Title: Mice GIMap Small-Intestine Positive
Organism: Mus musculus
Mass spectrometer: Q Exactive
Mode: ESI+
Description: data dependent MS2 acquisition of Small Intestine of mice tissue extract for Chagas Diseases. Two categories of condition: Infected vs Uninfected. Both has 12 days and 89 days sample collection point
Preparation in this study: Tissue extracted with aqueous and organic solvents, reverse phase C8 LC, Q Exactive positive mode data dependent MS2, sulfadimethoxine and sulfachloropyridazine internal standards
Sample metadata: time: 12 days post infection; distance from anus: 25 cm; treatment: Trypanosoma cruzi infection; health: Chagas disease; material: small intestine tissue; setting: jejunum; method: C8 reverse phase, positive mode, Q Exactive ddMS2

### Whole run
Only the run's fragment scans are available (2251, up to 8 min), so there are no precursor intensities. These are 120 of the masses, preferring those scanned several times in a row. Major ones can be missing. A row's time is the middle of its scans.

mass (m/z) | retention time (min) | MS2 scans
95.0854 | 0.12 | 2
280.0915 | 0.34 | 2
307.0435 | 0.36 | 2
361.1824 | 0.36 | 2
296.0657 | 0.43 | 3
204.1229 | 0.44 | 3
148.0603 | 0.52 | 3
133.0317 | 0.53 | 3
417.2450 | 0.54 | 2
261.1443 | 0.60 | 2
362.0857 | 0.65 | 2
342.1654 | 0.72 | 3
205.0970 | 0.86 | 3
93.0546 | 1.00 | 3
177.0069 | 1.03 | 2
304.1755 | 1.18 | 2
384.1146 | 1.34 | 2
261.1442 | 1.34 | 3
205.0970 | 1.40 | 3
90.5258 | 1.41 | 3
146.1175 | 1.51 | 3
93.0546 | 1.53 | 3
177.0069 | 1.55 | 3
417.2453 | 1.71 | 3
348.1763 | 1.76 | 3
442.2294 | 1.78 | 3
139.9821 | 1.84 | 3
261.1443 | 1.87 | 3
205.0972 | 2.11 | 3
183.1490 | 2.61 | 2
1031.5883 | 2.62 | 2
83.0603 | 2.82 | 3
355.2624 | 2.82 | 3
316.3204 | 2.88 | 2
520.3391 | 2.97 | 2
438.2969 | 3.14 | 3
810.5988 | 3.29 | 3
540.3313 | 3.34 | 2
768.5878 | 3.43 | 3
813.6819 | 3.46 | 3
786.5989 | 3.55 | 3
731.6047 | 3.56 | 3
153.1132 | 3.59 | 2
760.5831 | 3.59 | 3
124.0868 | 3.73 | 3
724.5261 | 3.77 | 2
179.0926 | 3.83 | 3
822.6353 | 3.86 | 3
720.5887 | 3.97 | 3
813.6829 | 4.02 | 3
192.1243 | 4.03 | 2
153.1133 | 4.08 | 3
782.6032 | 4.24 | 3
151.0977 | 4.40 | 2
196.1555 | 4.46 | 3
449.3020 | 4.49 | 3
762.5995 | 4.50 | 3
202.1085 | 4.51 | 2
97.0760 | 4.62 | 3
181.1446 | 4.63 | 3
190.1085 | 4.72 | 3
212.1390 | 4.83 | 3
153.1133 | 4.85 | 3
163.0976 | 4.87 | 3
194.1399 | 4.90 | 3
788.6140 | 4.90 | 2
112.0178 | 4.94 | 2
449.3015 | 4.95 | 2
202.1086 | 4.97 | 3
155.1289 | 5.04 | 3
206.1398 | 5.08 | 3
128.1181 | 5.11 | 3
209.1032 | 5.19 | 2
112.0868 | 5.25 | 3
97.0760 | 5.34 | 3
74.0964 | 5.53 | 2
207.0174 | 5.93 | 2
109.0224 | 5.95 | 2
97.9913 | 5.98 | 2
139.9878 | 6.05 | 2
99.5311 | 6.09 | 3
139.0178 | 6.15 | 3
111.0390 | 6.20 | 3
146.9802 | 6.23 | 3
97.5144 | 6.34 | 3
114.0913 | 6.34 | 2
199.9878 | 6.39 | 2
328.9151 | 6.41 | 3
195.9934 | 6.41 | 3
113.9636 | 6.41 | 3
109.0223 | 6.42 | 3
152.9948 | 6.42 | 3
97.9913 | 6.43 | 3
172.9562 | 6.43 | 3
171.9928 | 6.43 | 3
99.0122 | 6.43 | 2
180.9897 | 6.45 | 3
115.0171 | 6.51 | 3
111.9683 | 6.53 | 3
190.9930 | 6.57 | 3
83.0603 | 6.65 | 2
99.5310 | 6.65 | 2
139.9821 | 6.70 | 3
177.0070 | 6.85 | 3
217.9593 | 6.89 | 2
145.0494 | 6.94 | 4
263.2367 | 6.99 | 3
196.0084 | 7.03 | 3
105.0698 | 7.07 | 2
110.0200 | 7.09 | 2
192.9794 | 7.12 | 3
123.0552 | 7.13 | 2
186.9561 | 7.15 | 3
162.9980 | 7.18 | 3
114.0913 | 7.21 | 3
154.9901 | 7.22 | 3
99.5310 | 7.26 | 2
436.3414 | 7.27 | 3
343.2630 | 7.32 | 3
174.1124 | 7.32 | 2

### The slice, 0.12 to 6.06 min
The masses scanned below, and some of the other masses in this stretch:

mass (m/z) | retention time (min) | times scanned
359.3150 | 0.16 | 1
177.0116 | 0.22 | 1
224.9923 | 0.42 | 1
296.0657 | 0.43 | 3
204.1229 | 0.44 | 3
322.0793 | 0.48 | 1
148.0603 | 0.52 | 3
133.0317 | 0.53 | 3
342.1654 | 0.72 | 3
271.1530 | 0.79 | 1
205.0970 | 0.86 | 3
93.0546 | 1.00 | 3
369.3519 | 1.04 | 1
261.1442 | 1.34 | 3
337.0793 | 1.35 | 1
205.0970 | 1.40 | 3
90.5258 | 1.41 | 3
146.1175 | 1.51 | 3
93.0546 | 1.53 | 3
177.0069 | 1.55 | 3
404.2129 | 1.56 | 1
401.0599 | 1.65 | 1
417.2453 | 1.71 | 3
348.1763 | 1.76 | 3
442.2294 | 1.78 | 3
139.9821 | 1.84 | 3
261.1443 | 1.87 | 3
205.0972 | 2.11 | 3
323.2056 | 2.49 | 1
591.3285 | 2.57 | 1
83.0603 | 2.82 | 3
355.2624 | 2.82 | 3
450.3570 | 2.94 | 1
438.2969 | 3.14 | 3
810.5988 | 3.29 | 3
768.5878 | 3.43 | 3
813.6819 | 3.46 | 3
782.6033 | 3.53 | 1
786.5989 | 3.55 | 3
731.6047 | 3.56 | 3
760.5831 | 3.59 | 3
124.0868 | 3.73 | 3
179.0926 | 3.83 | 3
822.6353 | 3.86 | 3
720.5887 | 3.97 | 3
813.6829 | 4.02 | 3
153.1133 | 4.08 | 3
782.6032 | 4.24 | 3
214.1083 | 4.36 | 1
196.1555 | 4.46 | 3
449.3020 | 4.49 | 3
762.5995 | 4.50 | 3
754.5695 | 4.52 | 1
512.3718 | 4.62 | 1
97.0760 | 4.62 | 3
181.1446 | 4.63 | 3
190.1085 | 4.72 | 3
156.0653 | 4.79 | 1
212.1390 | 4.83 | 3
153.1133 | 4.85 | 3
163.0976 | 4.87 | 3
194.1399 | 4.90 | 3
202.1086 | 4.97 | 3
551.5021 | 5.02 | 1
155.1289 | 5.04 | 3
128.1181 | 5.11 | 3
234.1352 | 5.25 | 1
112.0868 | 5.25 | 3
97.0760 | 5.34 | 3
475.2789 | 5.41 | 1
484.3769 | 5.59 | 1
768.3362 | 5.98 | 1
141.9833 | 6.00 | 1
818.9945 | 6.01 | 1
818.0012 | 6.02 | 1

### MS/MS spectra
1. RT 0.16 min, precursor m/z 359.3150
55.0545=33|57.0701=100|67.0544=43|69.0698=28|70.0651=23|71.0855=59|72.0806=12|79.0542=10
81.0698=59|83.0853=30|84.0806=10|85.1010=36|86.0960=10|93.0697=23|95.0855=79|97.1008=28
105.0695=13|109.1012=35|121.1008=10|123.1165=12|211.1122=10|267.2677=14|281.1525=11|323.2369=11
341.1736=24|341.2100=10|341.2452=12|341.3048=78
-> Precursor loses H2O to 341.3048. Small ions: 123.1165 C9H15+, 121.1008 C9H13+, 109.1012 C8H13+, 105.0695 C8H9+, 97.1008 C7H13+, 95.0855 C7H11+, 93.0697 C7H9+, 86.0960 C5H12N+, 85.1010 C6H13+, 84.0806 C5H10N+, 83.0853 C6H11+, 81.0698 C6H9+, 79.0542 C6H7+, 72.0806 C4H10N+, 71.0855 C5H11+, 70.0651 C4H8N+, 69.0698 C5H9+, 67.0544 C5H7+, 57.0701 C4H9+, 55.0545 C4H7+. Commonly read as 70.0651 (proline immonium), though other structures fit.

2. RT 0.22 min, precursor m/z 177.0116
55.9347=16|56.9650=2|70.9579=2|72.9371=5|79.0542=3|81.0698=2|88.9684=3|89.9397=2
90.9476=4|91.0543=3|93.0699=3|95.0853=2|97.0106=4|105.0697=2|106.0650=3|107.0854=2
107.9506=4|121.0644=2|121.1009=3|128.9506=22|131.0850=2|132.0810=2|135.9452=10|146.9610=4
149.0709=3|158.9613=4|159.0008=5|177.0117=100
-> Ion formula C8H5N2OS+; adduct and structure open. May be an in-source fragment.

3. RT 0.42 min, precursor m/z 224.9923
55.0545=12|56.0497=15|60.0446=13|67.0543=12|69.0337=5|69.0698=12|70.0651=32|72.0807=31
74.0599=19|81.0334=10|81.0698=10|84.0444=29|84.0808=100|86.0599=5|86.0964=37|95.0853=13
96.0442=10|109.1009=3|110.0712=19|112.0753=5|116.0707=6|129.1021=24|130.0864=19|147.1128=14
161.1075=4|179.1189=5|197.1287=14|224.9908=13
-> Small ions: 60.0446 C2H6NO+.

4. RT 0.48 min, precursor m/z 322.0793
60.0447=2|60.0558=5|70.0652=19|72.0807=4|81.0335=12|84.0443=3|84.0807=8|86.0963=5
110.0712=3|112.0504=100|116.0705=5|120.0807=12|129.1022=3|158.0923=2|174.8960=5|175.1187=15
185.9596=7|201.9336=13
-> Candidate ion formulas, none certain: C10H17N3O7P+ 0.27. Small ions: 120.0807 C8H10N+, 116.0705 C5H10NO2+, 112.0504 C4H6N3O+, 84.0807 C5H10N+, 81.0335 C5H5O+, 70.0652 C4H8N+. Commonly read as 70.0652 (proline immonium), though other structures fit.

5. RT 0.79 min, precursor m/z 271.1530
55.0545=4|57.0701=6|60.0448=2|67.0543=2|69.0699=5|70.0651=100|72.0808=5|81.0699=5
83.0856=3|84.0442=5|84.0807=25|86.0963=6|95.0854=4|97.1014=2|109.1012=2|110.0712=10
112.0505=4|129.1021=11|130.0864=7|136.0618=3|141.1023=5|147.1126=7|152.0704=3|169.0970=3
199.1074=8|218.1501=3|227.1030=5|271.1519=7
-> Small ions: 147.1126 C6H15N2O2+, 129.1021 C6H13N2O+, 110.0712 C5H8N3+, 86.0963 C5H12N+, 84.0807 C5H10N+, 84.0442 C4H6NO+, 70.0651 C4H8N+, 57.0701 C4H9+. Commonly read as 84.0807 (lysine or pipecolate immonium), 70.0651 (proline immonium), though other structures fit.

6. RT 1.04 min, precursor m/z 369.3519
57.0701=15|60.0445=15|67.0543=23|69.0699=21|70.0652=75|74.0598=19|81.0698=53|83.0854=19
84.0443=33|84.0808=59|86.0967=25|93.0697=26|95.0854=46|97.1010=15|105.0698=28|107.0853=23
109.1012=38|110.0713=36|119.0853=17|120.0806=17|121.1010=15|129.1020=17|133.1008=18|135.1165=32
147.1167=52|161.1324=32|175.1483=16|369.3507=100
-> Small ions: 161.1324 C12H17+, 147.1167 C11H15+, 135.1165 C10H15+, 133.1008 C10H13+, 129.1020 C6H13N2O+, 121.1010 C9H13+, 120.0806 C8H10N+, 119.0853 C9H11+, 110.0713 C5H8N3+, 109.1012 C8H13+, 107.0853 C8H11+, 105.0698 C8H9+, 97.1010 C7H13+, 95.0854 C7H11+, 93.0697 C7H9+, 86.0967 C5H12N+, 84.0808 C5H10N+, 84.0443 C4H6NO+, 83.0854 C6H11+, 81.0698 C6H9+, 74.0598 C3H8NO+, 70.0652 C4H8N+, 69.0699 C5H9+, 67.0543 C5H7+, 60.0445 C2H6NO+, 57.0701 C4H9+. Commonly read as 120.0806 (phenylalanine immonium), 110.0713 (histidine immonium), 86.0967 (leucine or isoleucine immonium), though other structures fit.

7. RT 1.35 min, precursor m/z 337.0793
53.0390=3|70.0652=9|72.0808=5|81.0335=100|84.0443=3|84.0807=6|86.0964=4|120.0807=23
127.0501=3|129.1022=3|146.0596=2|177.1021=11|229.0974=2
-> [M+H]+ of C11H17N2O8P; best candidate, uncertain: COP(=O)(O)OC1CC(n2cc(C)c(=O)[nH]c2=O)OC1CO.
Peak assignments: 177.1021 C10H13N2O+; 120.0807 C8H10N+; 86.0964 C5H12N+; 84.0807 C5H10N+; 81.0335 C5H5O+; 72.0808 C4H10N+; 70.0652 C4H8N+
Candidates for C11H17N2O8P [M+H]+, with the chance of each: COP(=O)(O)OC1CC(n2cc(C)c(=O)[nH]c2=O)OC1CO 51%; Cc1cn(C2CC(O)C(C)(OCP(=O)(O)O)O2)c(=O)[nH]c1=O 6%; COP(=O)(O)OCC1OC(n2cc(C)c(=O)[nH]c2=O)CC1O 5%; something else 38%

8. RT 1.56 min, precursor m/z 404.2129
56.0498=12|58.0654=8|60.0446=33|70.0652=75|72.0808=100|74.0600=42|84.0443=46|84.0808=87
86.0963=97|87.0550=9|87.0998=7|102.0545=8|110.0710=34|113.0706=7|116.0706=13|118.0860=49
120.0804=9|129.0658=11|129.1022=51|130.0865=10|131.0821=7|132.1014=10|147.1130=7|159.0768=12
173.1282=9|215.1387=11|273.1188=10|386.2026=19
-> Tentative composition C16H30N5O7+.
Peak assignments: 386.2026 C16H28N5O6+ (loss of H2O); 273.1188 C10H17N4O5+; 215.1387 C10H19N2O3+; 173.1282 C8H17N2O2+; 159.0768 C6H11N2O3+; 147.1130 C6H15N2O2+; 132.1014 C6H14NO2+; 131.0821 C5H11N2O2+; 130.0865 C6H12NO2+; 129.1022 C6H13N2O+; 129.0658 C5H9N2O2+; 120.0804 C8H10N+; 118.0860 C5H12NO2+; 116.0706 C5H10NO2+; 113.0706 C5H9N2O+; 110.0710 C5H8N3+; 102.0545 C4H8NO2+; 87.0550 C3H7N2O+; 86.0963 C5H12N+; 84.0808 C5H10N+; 84.0443 C4H6NO+; 74.0600 C3H8NO+; 72.0808 C4H10N+; 70.0652 C4H8N+; 60.0446 C2H6NO+; 58.0654 C3H8N+; 56.0498 C3H6N+

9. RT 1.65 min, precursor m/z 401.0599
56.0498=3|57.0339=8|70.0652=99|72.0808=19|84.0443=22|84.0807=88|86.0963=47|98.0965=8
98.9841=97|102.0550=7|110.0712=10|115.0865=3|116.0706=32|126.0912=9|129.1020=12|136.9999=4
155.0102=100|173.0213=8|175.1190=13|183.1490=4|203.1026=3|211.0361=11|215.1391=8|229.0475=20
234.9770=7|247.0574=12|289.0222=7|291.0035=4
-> Candidate ion formulas, none certain: C12H14N6O8P+ 0.11. Small ions: 129.1020 C6H13N2O+, 126.0912 C7H12NO+, 116.0706 C5H10NO2+, 110.0712 C5H8N3+, 102.0550 C4H8NO2+, 98.0965 C6H12N+, 86.0963 C5H12N+, 84.0807 C5H10N+, 84.0443 C4H6NO+, 72.0808 C4H10N+, 70.0652 C4H8N+, 57.0339 C3H5O+. Commonly read as 86.0963 (leucine or isoleucine immonium), 84.0807 (lysine or pipecolate immonium), 84.0443 (glutamate or glutamine fragment), though other structures fit.

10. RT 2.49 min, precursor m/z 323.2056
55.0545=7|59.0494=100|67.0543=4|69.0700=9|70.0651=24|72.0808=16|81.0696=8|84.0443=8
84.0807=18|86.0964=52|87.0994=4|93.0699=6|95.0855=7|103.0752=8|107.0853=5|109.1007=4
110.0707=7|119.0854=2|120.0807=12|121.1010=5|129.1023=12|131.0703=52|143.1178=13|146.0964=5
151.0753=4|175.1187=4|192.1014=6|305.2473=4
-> Small ions: 143.1178 C7H15N2O+, 131.0703 C6H11O3+, 129.1023 C6H13N2O+, 120.0807 C8H10N+, 110.0707 C5H8N3+, 103.0752 C5H11O2+, 95.0855 C7H11+, 93.0699 C7H9+, 86.0964 C5H12N+, 84.0807 C5H10N+, 84.0443 C4H6NO+, 81.0696 C6H9+, 72.0808 C4H10N+, 70.0651 C4H8N+, 69.0700 C5H9+, 59.0494 C3H7O+, 55.0545 C4H7+. Commonly read as 86.0964 (leucine or isoleucine immonium), 84.0807 (lysine or pipecolate immonium), 70.0651 (proline immonium), though other structures fit.

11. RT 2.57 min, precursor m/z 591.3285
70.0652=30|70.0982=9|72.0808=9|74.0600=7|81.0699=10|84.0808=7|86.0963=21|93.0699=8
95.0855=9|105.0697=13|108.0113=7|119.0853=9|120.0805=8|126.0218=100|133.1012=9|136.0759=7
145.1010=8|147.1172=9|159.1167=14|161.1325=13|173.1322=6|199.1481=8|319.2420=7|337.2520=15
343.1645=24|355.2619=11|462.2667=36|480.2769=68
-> Small ions: 173.1322 C13H17+, 161.1325 C12H17+, 159.1167 C12H15+, 147.1172 C11H15+, 145.1010 C11H13+, 136.0759 C8H10NO+, 133.1012 C10H13+, 120.0805 C8H10N+, 119.0853 C9H11+, 105.0697 C8H9+, 95.0855 C7H11+, 93.0699 C7H9+, 86.0963 C5H12N+, 84.0808 C5H10N+, 81.0699 C6H9+, 74.0600 C3H8NO+, 72.0808 C4H10N+, 70.0652 C4H8N+. Commonly read as 86.0963 (leucine or isoleucine immonium), 70.0652 (proline immonium), though other structures fit.

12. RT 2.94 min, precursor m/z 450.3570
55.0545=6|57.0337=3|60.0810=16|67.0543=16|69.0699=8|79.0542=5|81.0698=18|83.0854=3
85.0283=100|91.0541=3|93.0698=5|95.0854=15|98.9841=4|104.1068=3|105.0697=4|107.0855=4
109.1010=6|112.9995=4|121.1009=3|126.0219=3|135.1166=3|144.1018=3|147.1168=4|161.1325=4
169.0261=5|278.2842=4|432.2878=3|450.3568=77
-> [M+H]+ of CAR 20:3, C27H47NO4 (rule-based lipid annotation).
Peak assignments: 450.3568 C27H48NO4+ (precursor); 278.2842 C19H36N+; 109.1010 C8H13+; 95.0854 C7H11+; 93.0698 C7H9+; 85.0283 C4H5O2+; 81.0698 C6H9+; 79.0542 C6H7+; 69.0699 C5H9+; 67.0543 C5H7+; 60.0810 C3H10N+; 55.0545 C4H7+

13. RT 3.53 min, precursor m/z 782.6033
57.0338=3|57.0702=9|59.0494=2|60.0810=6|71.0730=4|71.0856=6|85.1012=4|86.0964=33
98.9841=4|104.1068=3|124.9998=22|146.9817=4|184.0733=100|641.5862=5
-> Tentative composition C45H85NO7P+. This ion alone may not settle the call.
Peak assignments: 641.5862 C43H77O3+; 184.0733 C5H15NO4P+; 124.9998 C2H6O4P+; 98.9841 H4O4P+; 86.0964 C5H12N+; 85.1012 C6H13+; 71.0856 C5H11+; 60.0810 C3H10N+; 57.0702 C4H9+

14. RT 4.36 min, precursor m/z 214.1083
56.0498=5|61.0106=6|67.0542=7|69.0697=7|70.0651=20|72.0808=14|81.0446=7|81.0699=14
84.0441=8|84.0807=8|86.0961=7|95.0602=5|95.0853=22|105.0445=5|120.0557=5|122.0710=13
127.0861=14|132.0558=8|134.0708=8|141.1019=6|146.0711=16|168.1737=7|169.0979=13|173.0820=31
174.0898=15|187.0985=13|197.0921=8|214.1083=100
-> Tentative composition C11H12N5+.
Peak assignments: 214.1083 C11H12N5+ (precursor); 187.0985 C10H11N4+ (loss of HCN); 174.0898 C9H10N4+•; 173.0820 C9H9N4+ (loss of C2H3N); 146.0711 C8H8N3+ (loss of C3H4N2); 134.0708 C7H8N3+ (loss of C4H4N2); 132.0558 C7H6N3+ (loss of C4H6N2); 122.0710 C6H8N3+ (loss of C5H4N2); 120.0557 C6H6N3+ (loss of C5H6N2); 105.0445 C6H5N2+; 95.0602 C5H7N2+; 81.0699 C6H9+; 81.0446 C4H5N2+; 70.0651 C4H8N+; 69.0697 C5H9+; 67.0542 C5H7+; 56.0498 C3H6N+

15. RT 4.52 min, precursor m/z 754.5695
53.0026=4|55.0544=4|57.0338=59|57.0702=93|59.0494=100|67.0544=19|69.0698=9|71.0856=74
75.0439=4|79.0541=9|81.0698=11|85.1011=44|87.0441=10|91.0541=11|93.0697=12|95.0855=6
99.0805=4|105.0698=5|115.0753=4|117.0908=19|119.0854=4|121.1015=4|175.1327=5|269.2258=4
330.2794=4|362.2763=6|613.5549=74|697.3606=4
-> Tentative composition C43H81NO7P+.
Peak assignments: 613.5549 C41H73O3+; 330.2794 C22H36NO+; 269.2258 C20H29+; 175.1327 C9H19O3+; 119.0854 C9H11+; 117.0908 C6H13O2+; 105.0698 C8H9+; 99.0805 C6H11O+; 95.0855 C7H11+; 93.0697 C7H9+; 91.0541 C7H7+; 87.0441 C4H7O2+; 85.1011 C6H13+; 81.0698 C6H9+; 79.0541 C6H7+; 75.0439 C3H7O2+; 71.0856 C5H11+; 69.0698 C5H9+; 67.0544 C5H7+; 59.0494 C3H7O+; 57.0702 C4H9+; 57.0338 C3H5O+; 53.0026 C3HO+

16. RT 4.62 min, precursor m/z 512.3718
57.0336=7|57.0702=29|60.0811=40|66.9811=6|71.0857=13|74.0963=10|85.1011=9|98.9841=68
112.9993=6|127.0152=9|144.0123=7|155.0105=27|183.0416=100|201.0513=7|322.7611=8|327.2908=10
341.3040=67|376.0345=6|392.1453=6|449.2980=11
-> Tentative composition C25H55NO7P+.
Peak assignments: 341.3040 C21H41O3+; 201.0513 C5H14O6P+; 183.0416 C5H12O5P+; 155.0105 C3H8O5P+; 127.0152 C2H8O4P+; 112.9993 CH6O4P+; 98.9841 H4O4P+; 85.1011 C6H13+; 71.0857 C5H11+; 57.0702 C4H9+; 57.0336 C3H5O+

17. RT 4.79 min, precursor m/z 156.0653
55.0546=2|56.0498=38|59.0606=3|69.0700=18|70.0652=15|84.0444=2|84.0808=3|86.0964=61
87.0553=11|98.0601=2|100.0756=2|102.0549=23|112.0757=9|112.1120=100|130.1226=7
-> Tentative composition C7H10NO3+. Much of the strong signal is not assigned to this ion.

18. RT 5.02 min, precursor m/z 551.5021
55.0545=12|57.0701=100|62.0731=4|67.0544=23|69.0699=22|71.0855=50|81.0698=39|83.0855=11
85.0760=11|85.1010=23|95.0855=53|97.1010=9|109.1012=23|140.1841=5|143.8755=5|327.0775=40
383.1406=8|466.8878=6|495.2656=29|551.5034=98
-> Tentative composition C35H67O4+.
Peak assignments: 551.5034 C35H67O4+ (precursor); 109.1012 C8H13+; 97.1010 C7H13+; 95.0855 C7H11+; 85.1010 C6H13+; 83.0855 C6H11+; 81.0698 C6H9+; 71.0855 C5H11+; 69.0699 C5H9+; 67.0544 C5H7+; 57.0701 C4H9+; 55.0545 C4H7+

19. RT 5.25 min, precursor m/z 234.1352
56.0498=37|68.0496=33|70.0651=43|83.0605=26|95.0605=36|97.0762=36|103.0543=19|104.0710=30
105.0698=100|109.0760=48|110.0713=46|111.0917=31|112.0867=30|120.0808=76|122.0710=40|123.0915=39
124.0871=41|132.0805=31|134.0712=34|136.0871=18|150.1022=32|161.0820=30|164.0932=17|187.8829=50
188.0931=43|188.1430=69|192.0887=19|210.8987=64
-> Tentative composition C11H16N5O+. This ion alone may not settle the call.
Peak assignments: 192.0887 C8H10N5O+ (loss of C3H6); 188.0931 C9H10N5+ (loss of C2H6O); 164.0932 C7H10N5+ (loss of C4H6O); 161.0820 C8H9N4+ (loss of C3H7NO); 150.1022 C8H12N3+ (loss of C3H4N2O); 136.0871 C7H10N3+ (loss of C4H6N2O); 134.0712 C7H8N3+; 132.0805 C9H10N+; 124.0871 C6H10N3+; 123.0915 C7H11N2+; 122.0710 C6H8N3+; 120.0808 C8H10N+; 112.0867 C5H10N3+; 111.0917 C6H11N2+; 110.0713 C5H8N3+; 109.0760 C6H9N2+; 105.0698 C8H9+; 103.0543 C8H7+; 97.0762 C5H9N2+; 95.0605 C5H7N2+; 83.0605 C4H7N2+; 70.0651 C4H8N+; 68.0496 C4H6N+; 56.0498 C3H6N+

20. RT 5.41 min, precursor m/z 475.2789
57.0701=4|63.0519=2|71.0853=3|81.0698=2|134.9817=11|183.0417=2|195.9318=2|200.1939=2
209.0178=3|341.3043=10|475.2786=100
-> Tentatively CCCCCCCCCCCCCCCCCC(=O)OCC(O)COP(=O)(O)OC or a related isomer (C22H45O7P, [M+Na]+).
Peak assignments: 475.2786 C22H45NaO7P+ (precursor); 341.3043 C21H41O3+; 209.0178 C4H11NaO6P+; 134.9817 CH5NaO4P+; 81.0698 C6H9+; 71.0853 C5H11+; 57.0701 C4H9+

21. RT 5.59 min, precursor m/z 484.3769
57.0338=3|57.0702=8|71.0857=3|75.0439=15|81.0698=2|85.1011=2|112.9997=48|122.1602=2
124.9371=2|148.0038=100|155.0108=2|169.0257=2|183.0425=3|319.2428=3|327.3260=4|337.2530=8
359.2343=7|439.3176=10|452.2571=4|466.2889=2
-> Small ions: 75.0439 C3H7O2+, 57.0702 C4H9+.

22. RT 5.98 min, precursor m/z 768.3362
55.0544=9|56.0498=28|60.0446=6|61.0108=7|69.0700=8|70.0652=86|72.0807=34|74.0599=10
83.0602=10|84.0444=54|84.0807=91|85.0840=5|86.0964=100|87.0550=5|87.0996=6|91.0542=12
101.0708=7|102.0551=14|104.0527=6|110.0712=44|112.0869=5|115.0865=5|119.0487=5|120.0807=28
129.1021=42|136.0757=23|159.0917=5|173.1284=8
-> Small ions: 173.1284 C8H17N2O2+, 136.0757 C8H10NO+, 129.1021 C6H13N2O+, 120.0807 C8H10N+, 112.0869 C5H10N3+, 110.0712 C5H8N3+, 102.0551 C4H8NO2+, 101.0708 C4H9N2O+, 91.0542 C7H7+, 87.0550 C3H7N2O+, 86.0964 C5H12N+, 84.0807 C5H10N+, 84.0444 C4H6NO+, 83.0602 C4H7N2+, 74.0599 C3H8NO+, 72.0807 C4H10N+, 70.0652 C4H8N+, 69.0700 C5H9+, 60.0446 C2H6NO+, 56.0498 C3H6N+, 55.0544 C4H7+. Commonly read as 136.0757 (tyrosine immonium), 120.0807 (phenylalanine immonium), 110.0712 (histidine immonium), though other structures fit.

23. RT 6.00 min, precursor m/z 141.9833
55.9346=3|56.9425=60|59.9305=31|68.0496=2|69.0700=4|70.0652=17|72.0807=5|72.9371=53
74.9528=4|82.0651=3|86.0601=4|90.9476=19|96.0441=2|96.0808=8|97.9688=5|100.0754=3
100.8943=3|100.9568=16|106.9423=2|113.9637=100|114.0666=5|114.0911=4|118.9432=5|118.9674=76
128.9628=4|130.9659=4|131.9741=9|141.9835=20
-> Likely inorganic or metal-containing ion.

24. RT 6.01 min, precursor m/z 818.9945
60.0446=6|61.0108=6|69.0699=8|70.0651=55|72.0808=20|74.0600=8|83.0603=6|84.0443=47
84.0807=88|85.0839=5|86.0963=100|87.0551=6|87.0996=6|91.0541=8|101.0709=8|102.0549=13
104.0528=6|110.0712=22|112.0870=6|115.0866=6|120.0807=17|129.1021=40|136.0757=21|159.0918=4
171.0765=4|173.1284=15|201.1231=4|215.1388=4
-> Small ions: 173.1284 C8H17N2O2+, 136.0757 C8H10NO+, 129.1021 C6H13N2O+, 120.0807 C8H10N+, 115.0866 C5H11N2O+, 112.0870 C5H10N3+, 110.0712 C5H8N3+, 102.0549 C4H8NO2+, 101.0709 C4H9N2O+, 91.0541 C7H7+, 87.0551 C3H7N2O+, 86.0963 C5H12N+, 84.0807 C5H10N+, 84.0443 C4H6NO+, 83.0603 C4H7N2+, 74.0600 C3H8NO+, 72.0808 C4H10N+, 70.0651 C4H8N+, 69.0699 C5H9+, 60.0446 C2H6NO+. Commonly read as 136.0757 (tyrosine immonium), 120.0807 (phenylalanine immonium), 110.0712 (histidine immonium), though other structures fit.

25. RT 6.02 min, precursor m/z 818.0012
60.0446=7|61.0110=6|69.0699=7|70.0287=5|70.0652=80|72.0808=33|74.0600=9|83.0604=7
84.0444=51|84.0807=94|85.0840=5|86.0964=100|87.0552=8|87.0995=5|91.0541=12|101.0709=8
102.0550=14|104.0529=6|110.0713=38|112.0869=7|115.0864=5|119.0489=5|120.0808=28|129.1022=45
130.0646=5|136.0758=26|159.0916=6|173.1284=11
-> Small ions: 173.1284 C8H17N2O2+, 159.0916 C10H11N2+, 136.0758 C8H10NO+, 130.0646 C9H8N+, 129.1022 C6H13N2O+, 120.0808 C8H10N+, 115.0864 C5H11N2O+, 112.0869 C5H10N3+, 110.0713 C5H8N3+, 102.0550 C4H8NO2+, 101.0709 C4H9N2O+, 91.0541 C7H7+, 87.0552 C3H7N2O+, 86.0964 C5H12N+, 84.0807 C5H10N+, 84.0444 C4H6NO+, 83.0604 C4H7N2+, 74.0600 C3H8NO+, 72.0808 C4H10N+, 70.0652 C4H8N+, 69.0699 C5H9+, 60.0446 C2H6NO+. Commonly read as 136.0758 (tyrosine immonium), 120.0808 (phenylalanine immonium), 110.0713 (histidine immonium), though other structures fit.

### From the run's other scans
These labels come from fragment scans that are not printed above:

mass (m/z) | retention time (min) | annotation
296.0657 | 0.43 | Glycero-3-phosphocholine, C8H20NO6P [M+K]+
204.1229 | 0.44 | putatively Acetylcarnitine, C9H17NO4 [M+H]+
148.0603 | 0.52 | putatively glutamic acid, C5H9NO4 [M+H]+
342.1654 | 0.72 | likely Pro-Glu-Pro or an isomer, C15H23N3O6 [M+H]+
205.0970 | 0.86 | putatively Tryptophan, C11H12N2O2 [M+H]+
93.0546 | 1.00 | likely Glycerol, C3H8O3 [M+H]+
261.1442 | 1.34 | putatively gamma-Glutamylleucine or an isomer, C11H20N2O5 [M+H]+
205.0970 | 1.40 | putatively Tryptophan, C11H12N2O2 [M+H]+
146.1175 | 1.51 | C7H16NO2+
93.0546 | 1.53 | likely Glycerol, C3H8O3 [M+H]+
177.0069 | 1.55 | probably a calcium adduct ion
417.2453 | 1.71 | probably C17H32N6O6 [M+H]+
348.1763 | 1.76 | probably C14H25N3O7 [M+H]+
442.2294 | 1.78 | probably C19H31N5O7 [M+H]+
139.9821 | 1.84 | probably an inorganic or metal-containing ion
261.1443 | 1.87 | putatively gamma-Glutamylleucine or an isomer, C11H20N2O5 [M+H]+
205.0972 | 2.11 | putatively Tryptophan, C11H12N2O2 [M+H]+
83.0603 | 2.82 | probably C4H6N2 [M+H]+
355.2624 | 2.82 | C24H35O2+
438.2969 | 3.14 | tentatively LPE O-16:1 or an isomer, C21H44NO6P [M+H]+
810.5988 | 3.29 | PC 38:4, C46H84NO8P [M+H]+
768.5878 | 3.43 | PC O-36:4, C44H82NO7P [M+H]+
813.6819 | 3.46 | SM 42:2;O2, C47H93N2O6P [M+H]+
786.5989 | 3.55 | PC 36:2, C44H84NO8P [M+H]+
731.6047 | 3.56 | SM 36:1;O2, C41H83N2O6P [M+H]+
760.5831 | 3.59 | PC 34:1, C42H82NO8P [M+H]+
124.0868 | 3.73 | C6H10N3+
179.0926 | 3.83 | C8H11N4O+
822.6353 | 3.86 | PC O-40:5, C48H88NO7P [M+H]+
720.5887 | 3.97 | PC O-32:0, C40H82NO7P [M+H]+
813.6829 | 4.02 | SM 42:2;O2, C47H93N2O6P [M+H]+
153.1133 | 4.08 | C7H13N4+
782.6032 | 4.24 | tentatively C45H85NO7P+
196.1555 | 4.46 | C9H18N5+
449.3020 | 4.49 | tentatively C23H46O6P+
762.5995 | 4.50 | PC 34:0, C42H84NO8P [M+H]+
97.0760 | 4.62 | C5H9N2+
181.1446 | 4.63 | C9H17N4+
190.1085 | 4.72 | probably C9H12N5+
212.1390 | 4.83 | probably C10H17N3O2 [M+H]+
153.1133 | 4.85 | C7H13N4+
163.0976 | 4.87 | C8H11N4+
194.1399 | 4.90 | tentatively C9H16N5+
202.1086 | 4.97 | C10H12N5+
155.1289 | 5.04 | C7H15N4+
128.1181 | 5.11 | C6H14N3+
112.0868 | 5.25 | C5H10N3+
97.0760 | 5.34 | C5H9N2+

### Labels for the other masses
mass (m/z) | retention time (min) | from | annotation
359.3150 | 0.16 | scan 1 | unknown
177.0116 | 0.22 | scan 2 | probably C8H5N2OS+
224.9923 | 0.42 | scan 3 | unknown
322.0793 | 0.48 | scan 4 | unknown
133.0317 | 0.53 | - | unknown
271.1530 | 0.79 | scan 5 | unknown
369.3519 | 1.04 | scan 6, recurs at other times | unknown (perhaps background, or a peak's tail)
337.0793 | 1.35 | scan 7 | tentatively COP(=O)(O)OC1CC(n2cc(C)c(=O)[nH]c2=O)OC1CO, C11H17N2O8P [M+H]+
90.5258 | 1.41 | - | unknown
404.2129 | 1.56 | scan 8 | tentatively C16H30N5O7+
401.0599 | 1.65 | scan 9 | unknown
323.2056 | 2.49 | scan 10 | unknown
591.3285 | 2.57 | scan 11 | unknown
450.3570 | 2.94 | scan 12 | CAR 20:3, C27H47NO4 [M+H]+
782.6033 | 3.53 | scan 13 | tentatively C45H85NO7P+
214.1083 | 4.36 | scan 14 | tentatively C11H12N5+
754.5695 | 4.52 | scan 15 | tentatively C43H81NO7P+
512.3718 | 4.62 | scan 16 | tentatively C25H55NO7P+
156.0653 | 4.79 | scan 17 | tentatively C7H10NO3+ (the spectrum may be mixed)
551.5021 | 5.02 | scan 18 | tentatively C35H67O4+
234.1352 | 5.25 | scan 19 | tentatively C11H16N5O+
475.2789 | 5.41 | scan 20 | tentatively CCCCCCCCCCCCCCCCCC(=O)OCC(O)COP(=O)(O)OC or an isomer, C22H45O7P [M+Na]+
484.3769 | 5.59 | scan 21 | unknown
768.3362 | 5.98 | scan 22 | unknown
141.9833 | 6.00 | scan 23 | probably an inorganic or metal-containing ion
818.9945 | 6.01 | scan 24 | unknown
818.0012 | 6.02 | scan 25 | unknown